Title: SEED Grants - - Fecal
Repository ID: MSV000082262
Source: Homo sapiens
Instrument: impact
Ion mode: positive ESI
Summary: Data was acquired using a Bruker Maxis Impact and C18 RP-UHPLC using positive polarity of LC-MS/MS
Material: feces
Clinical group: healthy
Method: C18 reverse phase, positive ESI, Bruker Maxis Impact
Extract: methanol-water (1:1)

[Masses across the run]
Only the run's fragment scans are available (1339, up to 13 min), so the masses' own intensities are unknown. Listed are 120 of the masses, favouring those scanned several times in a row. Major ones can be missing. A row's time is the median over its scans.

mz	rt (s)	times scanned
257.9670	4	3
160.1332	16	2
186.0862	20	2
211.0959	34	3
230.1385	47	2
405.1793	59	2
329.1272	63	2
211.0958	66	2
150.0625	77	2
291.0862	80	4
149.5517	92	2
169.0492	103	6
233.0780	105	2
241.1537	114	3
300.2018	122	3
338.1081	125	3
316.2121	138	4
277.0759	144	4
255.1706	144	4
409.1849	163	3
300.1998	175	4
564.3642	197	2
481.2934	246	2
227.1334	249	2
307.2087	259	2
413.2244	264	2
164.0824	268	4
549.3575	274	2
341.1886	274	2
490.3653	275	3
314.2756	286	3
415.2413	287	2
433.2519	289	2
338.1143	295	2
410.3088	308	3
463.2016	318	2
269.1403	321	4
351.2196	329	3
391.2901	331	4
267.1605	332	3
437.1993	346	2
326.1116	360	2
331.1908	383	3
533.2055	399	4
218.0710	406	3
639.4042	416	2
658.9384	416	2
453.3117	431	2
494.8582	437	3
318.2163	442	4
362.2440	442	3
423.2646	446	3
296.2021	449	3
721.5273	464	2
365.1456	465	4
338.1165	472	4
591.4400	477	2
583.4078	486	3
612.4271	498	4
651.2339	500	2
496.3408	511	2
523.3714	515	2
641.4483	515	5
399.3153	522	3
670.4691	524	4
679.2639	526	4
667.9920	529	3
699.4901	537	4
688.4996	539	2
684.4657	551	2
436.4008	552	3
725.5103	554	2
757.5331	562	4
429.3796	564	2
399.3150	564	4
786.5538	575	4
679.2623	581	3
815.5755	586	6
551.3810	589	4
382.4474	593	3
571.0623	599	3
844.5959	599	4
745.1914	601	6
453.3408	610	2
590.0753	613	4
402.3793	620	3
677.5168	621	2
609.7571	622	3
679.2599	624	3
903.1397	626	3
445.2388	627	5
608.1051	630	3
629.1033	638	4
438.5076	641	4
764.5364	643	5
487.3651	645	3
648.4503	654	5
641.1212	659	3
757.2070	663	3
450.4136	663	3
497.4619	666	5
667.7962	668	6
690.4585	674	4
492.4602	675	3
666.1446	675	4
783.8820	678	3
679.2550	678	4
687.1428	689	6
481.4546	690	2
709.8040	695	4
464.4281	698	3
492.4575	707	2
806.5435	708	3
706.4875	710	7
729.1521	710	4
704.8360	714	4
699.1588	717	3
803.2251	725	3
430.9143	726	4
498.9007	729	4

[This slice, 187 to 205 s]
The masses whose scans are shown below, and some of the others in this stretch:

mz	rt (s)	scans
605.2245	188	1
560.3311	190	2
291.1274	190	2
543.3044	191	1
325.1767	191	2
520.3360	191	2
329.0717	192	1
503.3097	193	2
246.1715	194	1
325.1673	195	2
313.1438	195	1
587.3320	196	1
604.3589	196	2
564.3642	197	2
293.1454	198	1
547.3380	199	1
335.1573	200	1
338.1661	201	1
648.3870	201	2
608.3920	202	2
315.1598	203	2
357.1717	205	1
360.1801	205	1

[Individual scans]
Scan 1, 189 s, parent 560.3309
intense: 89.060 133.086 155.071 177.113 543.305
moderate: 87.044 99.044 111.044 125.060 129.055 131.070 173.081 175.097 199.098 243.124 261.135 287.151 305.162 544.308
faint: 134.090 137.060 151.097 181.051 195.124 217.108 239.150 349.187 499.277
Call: Likely formula C24H46O13 ([M+NH4]+, ion C24H50NO13+). (p = 0.98).
Assigned peaks: 87.044 = C4H7O2+ | 89.060 = C4H9O2+ | 99.044 = C5H7O2+ | 111.044 = C6H7O2+ | 125.060 = C7H9O2+ | 129.055 = C6H9O3+ | 131.070 = C6H11O3+ | 133.086 = C6H13O3+ | 137.060 = C8H9O2+ | 151.097 = C6H15O4+ | 155.071 = C8H11O3+ | 173.081 = C8H13O4+ | 175.097 = C8H15O4+ | 177.113 = C8H17O4+ | 181.051 = C9H9O4+ | 217.108 = C10H17O5+ | 499.277 = C22H43O12+ (loss of C2H7NO)

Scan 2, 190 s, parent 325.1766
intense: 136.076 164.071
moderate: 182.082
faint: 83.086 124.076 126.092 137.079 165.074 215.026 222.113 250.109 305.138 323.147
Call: Ion formula probably C16H25N2O5+. This spectrum alone may not be enough to confirm it. (p = 0.70).
Assigned peaks: 124.076 = C7H10NO+ | 126.092 = C7H12NO+ (loss of C9H13NO4) | 136.076 = C8H10NO+ (loss of C8H15NO4) | 164.071 = C9H10NO2+ (loss of C7H15NO3) | 182.082 = C9H12NO3+ (loss of C7H13NO2)

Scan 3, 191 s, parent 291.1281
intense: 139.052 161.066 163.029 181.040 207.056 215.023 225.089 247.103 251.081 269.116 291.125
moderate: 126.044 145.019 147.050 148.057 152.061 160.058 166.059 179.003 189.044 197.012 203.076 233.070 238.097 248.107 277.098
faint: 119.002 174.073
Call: No formula scored well. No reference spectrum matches.

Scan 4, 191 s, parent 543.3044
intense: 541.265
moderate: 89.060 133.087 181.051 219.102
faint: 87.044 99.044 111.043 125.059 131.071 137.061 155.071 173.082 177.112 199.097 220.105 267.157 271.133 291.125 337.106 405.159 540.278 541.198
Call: Appears at about the same time as scan 1, and the two masses fit one molecule, C24H46O13, as [M+NH4]+ there and [M+H]+ here. The ion is then C24H47O13+.

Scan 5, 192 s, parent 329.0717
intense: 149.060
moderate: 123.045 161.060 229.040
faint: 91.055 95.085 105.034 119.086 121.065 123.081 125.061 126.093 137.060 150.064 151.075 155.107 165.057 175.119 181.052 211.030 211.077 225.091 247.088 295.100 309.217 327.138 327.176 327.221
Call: Low-mass fragments fit 125.061 C7H9O2+, 123.045 C7H7O2+. No formula scored well. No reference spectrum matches.

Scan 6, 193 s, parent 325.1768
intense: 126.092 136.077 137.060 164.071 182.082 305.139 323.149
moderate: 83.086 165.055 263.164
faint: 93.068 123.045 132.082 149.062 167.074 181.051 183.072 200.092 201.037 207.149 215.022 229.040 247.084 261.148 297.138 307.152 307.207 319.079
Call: Ion formula probably C16H25N2O5+. This spectrum alone may not be enough to confirm it. (p = 0.68).
Assigned peaks: 83.086 = C6H11+ | 123.045 = C7H7O2+ | 126.092 = C7H12NO+ (loss of C9H13NO4) | 136.077 = C8H10NO+ (loss of C8H15NO4) | 137.060 = C8H9O2+ (loss of C8H16N2O3) | 164.071 = C9H10NO2+ (loss of C7H15NO3) | 165.055 = C9H9O3+ (loss of C7H16N2O2) | 182.082 = C9H12NO3+ (loss of C7H13NO2) | 200.092 = C9H14NO4+ (loss of C7H11NO) | 207.149 = C12H19N2O+ (loss of C4H6O4)

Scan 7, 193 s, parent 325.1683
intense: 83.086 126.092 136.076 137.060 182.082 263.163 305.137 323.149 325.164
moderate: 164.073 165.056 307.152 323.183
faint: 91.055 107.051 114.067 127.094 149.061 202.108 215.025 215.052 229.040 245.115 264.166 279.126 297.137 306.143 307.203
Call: Low-mass fragments fit 91.055 C7H7+, 83.086 C6H11+. No formula scored well. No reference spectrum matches.

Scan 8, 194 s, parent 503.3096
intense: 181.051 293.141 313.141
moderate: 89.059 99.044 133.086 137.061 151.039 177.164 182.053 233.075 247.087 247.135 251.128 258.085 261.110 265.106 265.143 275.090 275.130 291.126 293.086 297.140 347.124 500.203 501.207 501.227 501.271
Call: Composition C22H47O12+; not identified further. This scan alone may not settle the call.

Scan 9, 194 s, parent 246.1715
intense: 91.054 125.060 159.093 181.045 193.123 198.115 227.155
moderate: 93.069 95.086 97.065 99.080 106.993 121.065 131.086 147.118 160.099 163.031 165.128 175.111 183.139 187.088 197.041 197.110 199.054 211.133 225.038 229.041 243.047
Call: Likely formula C12H20O4 ([M+NH4]+, ion C12H24NO4+). This scan alone may not settle the call. (p = 0.72).
Assigned peaks: 91.054 = C7H7+ | 93.069 = C7H9+ | 95.086 = C7H11+ (loss of C5H13NO4) | 97.065 = C6H9O+ (loss of C6H15NO3) | 99.080 = C6H11O+ (loss of C6H13NO3) | 121.065 = C8H9O+ | 125.060 = C7H9O2+ | 131.086 = C10H11+ | 147.118 = C11H15+ | 165.128 = C11H17O+ | 175.111 = C12H15O+ | 183.139 = C11H19O2+ (loss of CH5NO2) | 193.123 = C12H17O2+ (loss of 2 H2O + NH3) | 211.133 = C12H19O3+ (loss of H2O + NH3)

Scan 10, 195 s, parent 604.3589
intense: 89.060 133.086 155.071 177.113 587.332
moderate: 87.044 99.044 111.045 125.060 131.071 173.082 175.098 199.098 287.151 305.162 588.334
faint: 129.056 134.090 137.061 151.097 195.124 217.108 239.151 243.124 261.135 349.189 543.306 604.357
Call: Composition C26H54NO14+; not identified further. This scan alone may not settle the call. (p = 0.93).
Assigned peaks: 87.044 = C4H7O2+ | 89.060 = C4H9O2+ | 99.044 = C5H7O2+ | 111.045 = C6H7O2+ | 125.060 = C7H9O2+ | 131.071 = C6H11O3+ | 133.086 = C6H13O3+ | 137.061 = C8H9O2+ | 151.097 = C6H15O4+ | 155.071 = C8H11O3+ | 217.108 = C10H17O5+ | 604.357 = C26H54NO14+ precursor

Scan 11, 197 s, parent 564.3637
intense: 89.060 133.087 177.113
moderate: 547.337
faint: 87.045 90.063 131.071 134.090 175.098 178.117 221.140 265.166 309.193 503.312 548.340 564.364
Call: Composition C24H54NO13+; not identified further. (p = 1.00). Likely class: Organooxygen compounds.
Assigned peaks: 87.045 = C4H7O2+ | 89.060 = C4H9O2+ | 131.071 = C6H11O3+ | 133.087 = C6H13O3+ | 175.098 = C8H15O4+ | 564.364 = C24H54NO13+ precursor

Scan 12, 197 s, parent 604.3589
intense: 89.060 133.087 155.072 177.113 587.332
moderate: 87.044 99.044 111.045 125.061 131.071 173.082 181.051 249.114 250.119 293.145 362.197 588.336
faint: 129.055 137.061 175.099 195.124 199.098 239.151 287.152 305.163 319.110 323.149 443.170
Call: Ion formula probably C26H54NO14+. This scan alone may not settle the call. (p = 0.90).
Assigned peaks: 87.044 = C4H7O2+ | 89.060 = C4H9O2+ | 99.044 = C5H7O2+ | 111.045 = C6H7O2+ | 125.061 = C7H9O2+ | 129.055 = C6H9O3+ | 131.071 = C6H11O3+ | 133.087 = C6H13O3+ | 173.082 = C8H13O4+ | 177.113 = C8H17O4+ | 181.051 = C9H9O4+ | 323.149 = C17H23O6+

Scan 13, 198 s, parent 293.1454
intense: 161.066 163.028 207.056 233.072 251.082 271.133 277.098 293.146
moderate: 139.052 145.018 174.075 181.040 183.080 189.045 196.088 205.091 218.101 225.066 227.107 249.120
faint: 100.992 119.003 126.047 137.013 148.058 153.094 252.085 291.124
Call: Likely calcium adduct ion: CaC15H25O3+. (p = 0.55)

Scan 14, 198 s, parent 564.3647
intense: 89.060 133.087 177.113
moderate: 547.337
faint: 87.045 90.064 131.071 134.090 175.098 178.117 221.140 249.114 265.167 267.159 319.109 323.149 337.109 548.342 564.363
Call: Losses from the precursor: NH3 to 547.337. Tentative formulas, best first: C30H50N3O7+ 0.68. Assuming C30H50N3O7+: peaks explained: 547.337 C30H47N2O7+, 323.149 C17H23O6+, 267.159 C15H23O4+, 87.045 C4H7O2+. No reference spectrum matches.

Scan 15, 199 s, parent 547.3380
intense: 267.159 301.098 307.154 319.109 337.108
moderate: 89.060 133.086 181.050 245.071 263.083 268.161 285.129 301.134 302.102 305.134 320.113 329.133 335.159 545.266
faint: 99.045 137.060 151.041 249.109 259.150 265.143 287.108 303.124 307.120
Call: Low-mass fragments fit 99.045 C5H7O2+, 89.060 C4H9O2+. No formula scored well. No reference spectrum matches.

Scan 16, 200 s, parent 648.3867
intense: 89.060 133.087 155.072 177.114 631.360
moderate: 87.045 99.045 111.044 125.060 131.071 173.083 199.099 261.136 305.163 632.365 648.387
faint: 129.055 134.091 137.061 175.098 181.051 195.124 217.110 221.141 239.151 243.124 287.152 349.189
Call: Composition C28H58NO15+; not identified further. (p = 0.96).
Assigned peaks: 87.045 = C4H7O2+ | 89.060 = C4H9O2+ | 99.045 = C5H7O2+ | 111.044 = C6H7O2+ | 125.060 = C7H9O2+ | 129.055 = C6H9O3+ | 131.071 = C6H11O3+ | 133.087 = C6H13O3+ | 137.061 = C8H9O2+

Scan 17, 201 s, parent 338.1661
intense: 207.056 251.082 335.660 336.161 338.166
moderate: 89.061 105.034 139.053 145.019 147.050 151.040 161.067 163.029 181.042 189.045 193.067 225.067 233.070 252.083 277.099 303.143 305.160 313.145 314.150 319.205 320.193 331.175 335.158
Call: Low-mass fragments fit 89.061 C4H9O2+. No formula scored well. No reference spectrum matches.

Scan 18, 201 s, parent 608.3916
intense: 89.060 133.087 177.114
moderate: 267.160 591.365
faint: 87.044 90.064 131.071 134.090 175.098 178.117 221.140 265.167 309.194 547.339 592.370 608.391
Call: Losses from the precursor: NH3 to 591.365. Low-mass fragments fit 89.060 C4H9O2+, 87.044 C4H7O2+. Tentative formulas, best first: C32H54N3O8+ 0.29. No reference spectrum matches.

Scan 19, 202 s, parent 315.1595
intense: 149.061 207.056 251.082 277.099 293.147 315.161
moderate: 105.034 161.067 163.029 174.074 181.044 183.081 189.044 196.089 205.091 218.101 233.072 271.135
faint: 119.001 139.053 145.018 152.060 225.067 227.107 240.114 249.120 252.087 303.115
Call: Ion formula probably C19H23O4+. This spectrum alone may not be enough to confirm it. Much of the strong signal is not assigned to this ion.

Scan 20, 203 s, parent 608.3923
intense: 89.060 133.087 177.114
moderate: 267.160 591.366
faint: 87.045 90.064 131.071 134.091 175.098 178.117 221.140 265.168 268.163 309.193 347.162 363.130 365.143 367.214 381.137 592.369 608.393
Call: Losses from the precursor: NH3 to 591.366. Low-mass fragments fit 89.060 C4H9O2+, 87.045 C4H7O2+. No formula scored well. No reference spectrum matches.

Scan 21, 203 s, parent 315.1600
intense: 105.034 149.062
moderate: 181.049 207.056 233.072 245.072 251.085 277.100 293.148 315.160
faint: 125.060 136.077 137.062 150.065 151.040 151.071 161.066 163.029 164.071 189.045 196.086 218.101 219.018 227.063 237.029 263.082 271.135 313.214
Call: Ion formula probably C19H23O4+. Much of the strong signal is not assigned to this ion.

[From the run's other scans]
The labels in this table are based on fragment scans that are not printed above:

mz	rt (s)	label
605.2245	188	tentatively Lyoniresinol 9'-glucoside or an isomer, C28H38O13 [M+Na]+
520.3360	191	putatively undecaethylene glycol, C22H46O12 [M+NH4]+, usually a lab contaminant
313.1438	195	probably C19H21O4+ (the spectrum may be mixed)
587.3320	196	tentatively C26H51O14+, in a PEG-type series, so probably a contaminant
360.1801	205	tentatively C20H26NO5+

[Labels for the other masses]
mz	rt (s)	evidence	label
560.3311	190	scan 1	probably C24H46O13 [M+NH4]+
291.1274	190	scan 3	unassigned
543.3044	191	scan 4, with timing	probably [M+H]+ of the molecule that gives 560.3311 (C24H46O13)
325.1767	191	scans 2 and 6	tentatively C16H25N2O5+
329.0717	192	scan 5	unassigned
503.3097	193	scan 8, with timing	probably [M+H]+ of the molecule that gives 520.3360 (putatively undecaethylene glycol), usually a lab contaminant
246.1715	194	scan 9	probably C12H20O4 [M+NH4]+
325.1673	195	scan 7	unassigned
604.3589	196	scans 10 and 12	probably C26H54NO14+
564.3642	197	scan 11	C24H54NO13+, in a PEG-type series, so probably a contaminant
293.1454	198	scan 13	probably a calcium adduct ion
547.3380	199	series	likely a PEG-type polymer or detergent, in a series with steps of C2H4O
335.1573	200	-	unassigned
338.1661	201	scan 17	unassigned
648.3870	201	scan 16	C28H58NO15+
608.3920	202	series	likely a PEG-type polymer or detergent, in a series with steps of C2H4O
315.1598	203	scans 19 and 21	tentatively C19H23O4+ (the spectrum may be mixed)
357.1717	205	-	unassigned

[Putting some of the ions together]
- At 190 s, 2 masses probably come from one molecule, C24H46O13: 560.3311 [M+NH4]+ and 543.3044 [M+H]+.
- At 191 s, 2 masses probably come from one molecule, putatively undecaethylene glycol (C22H46O12), usually a lab contaminant: 520.3360 [M+NH4]+ and 503.3097 [M+H]+.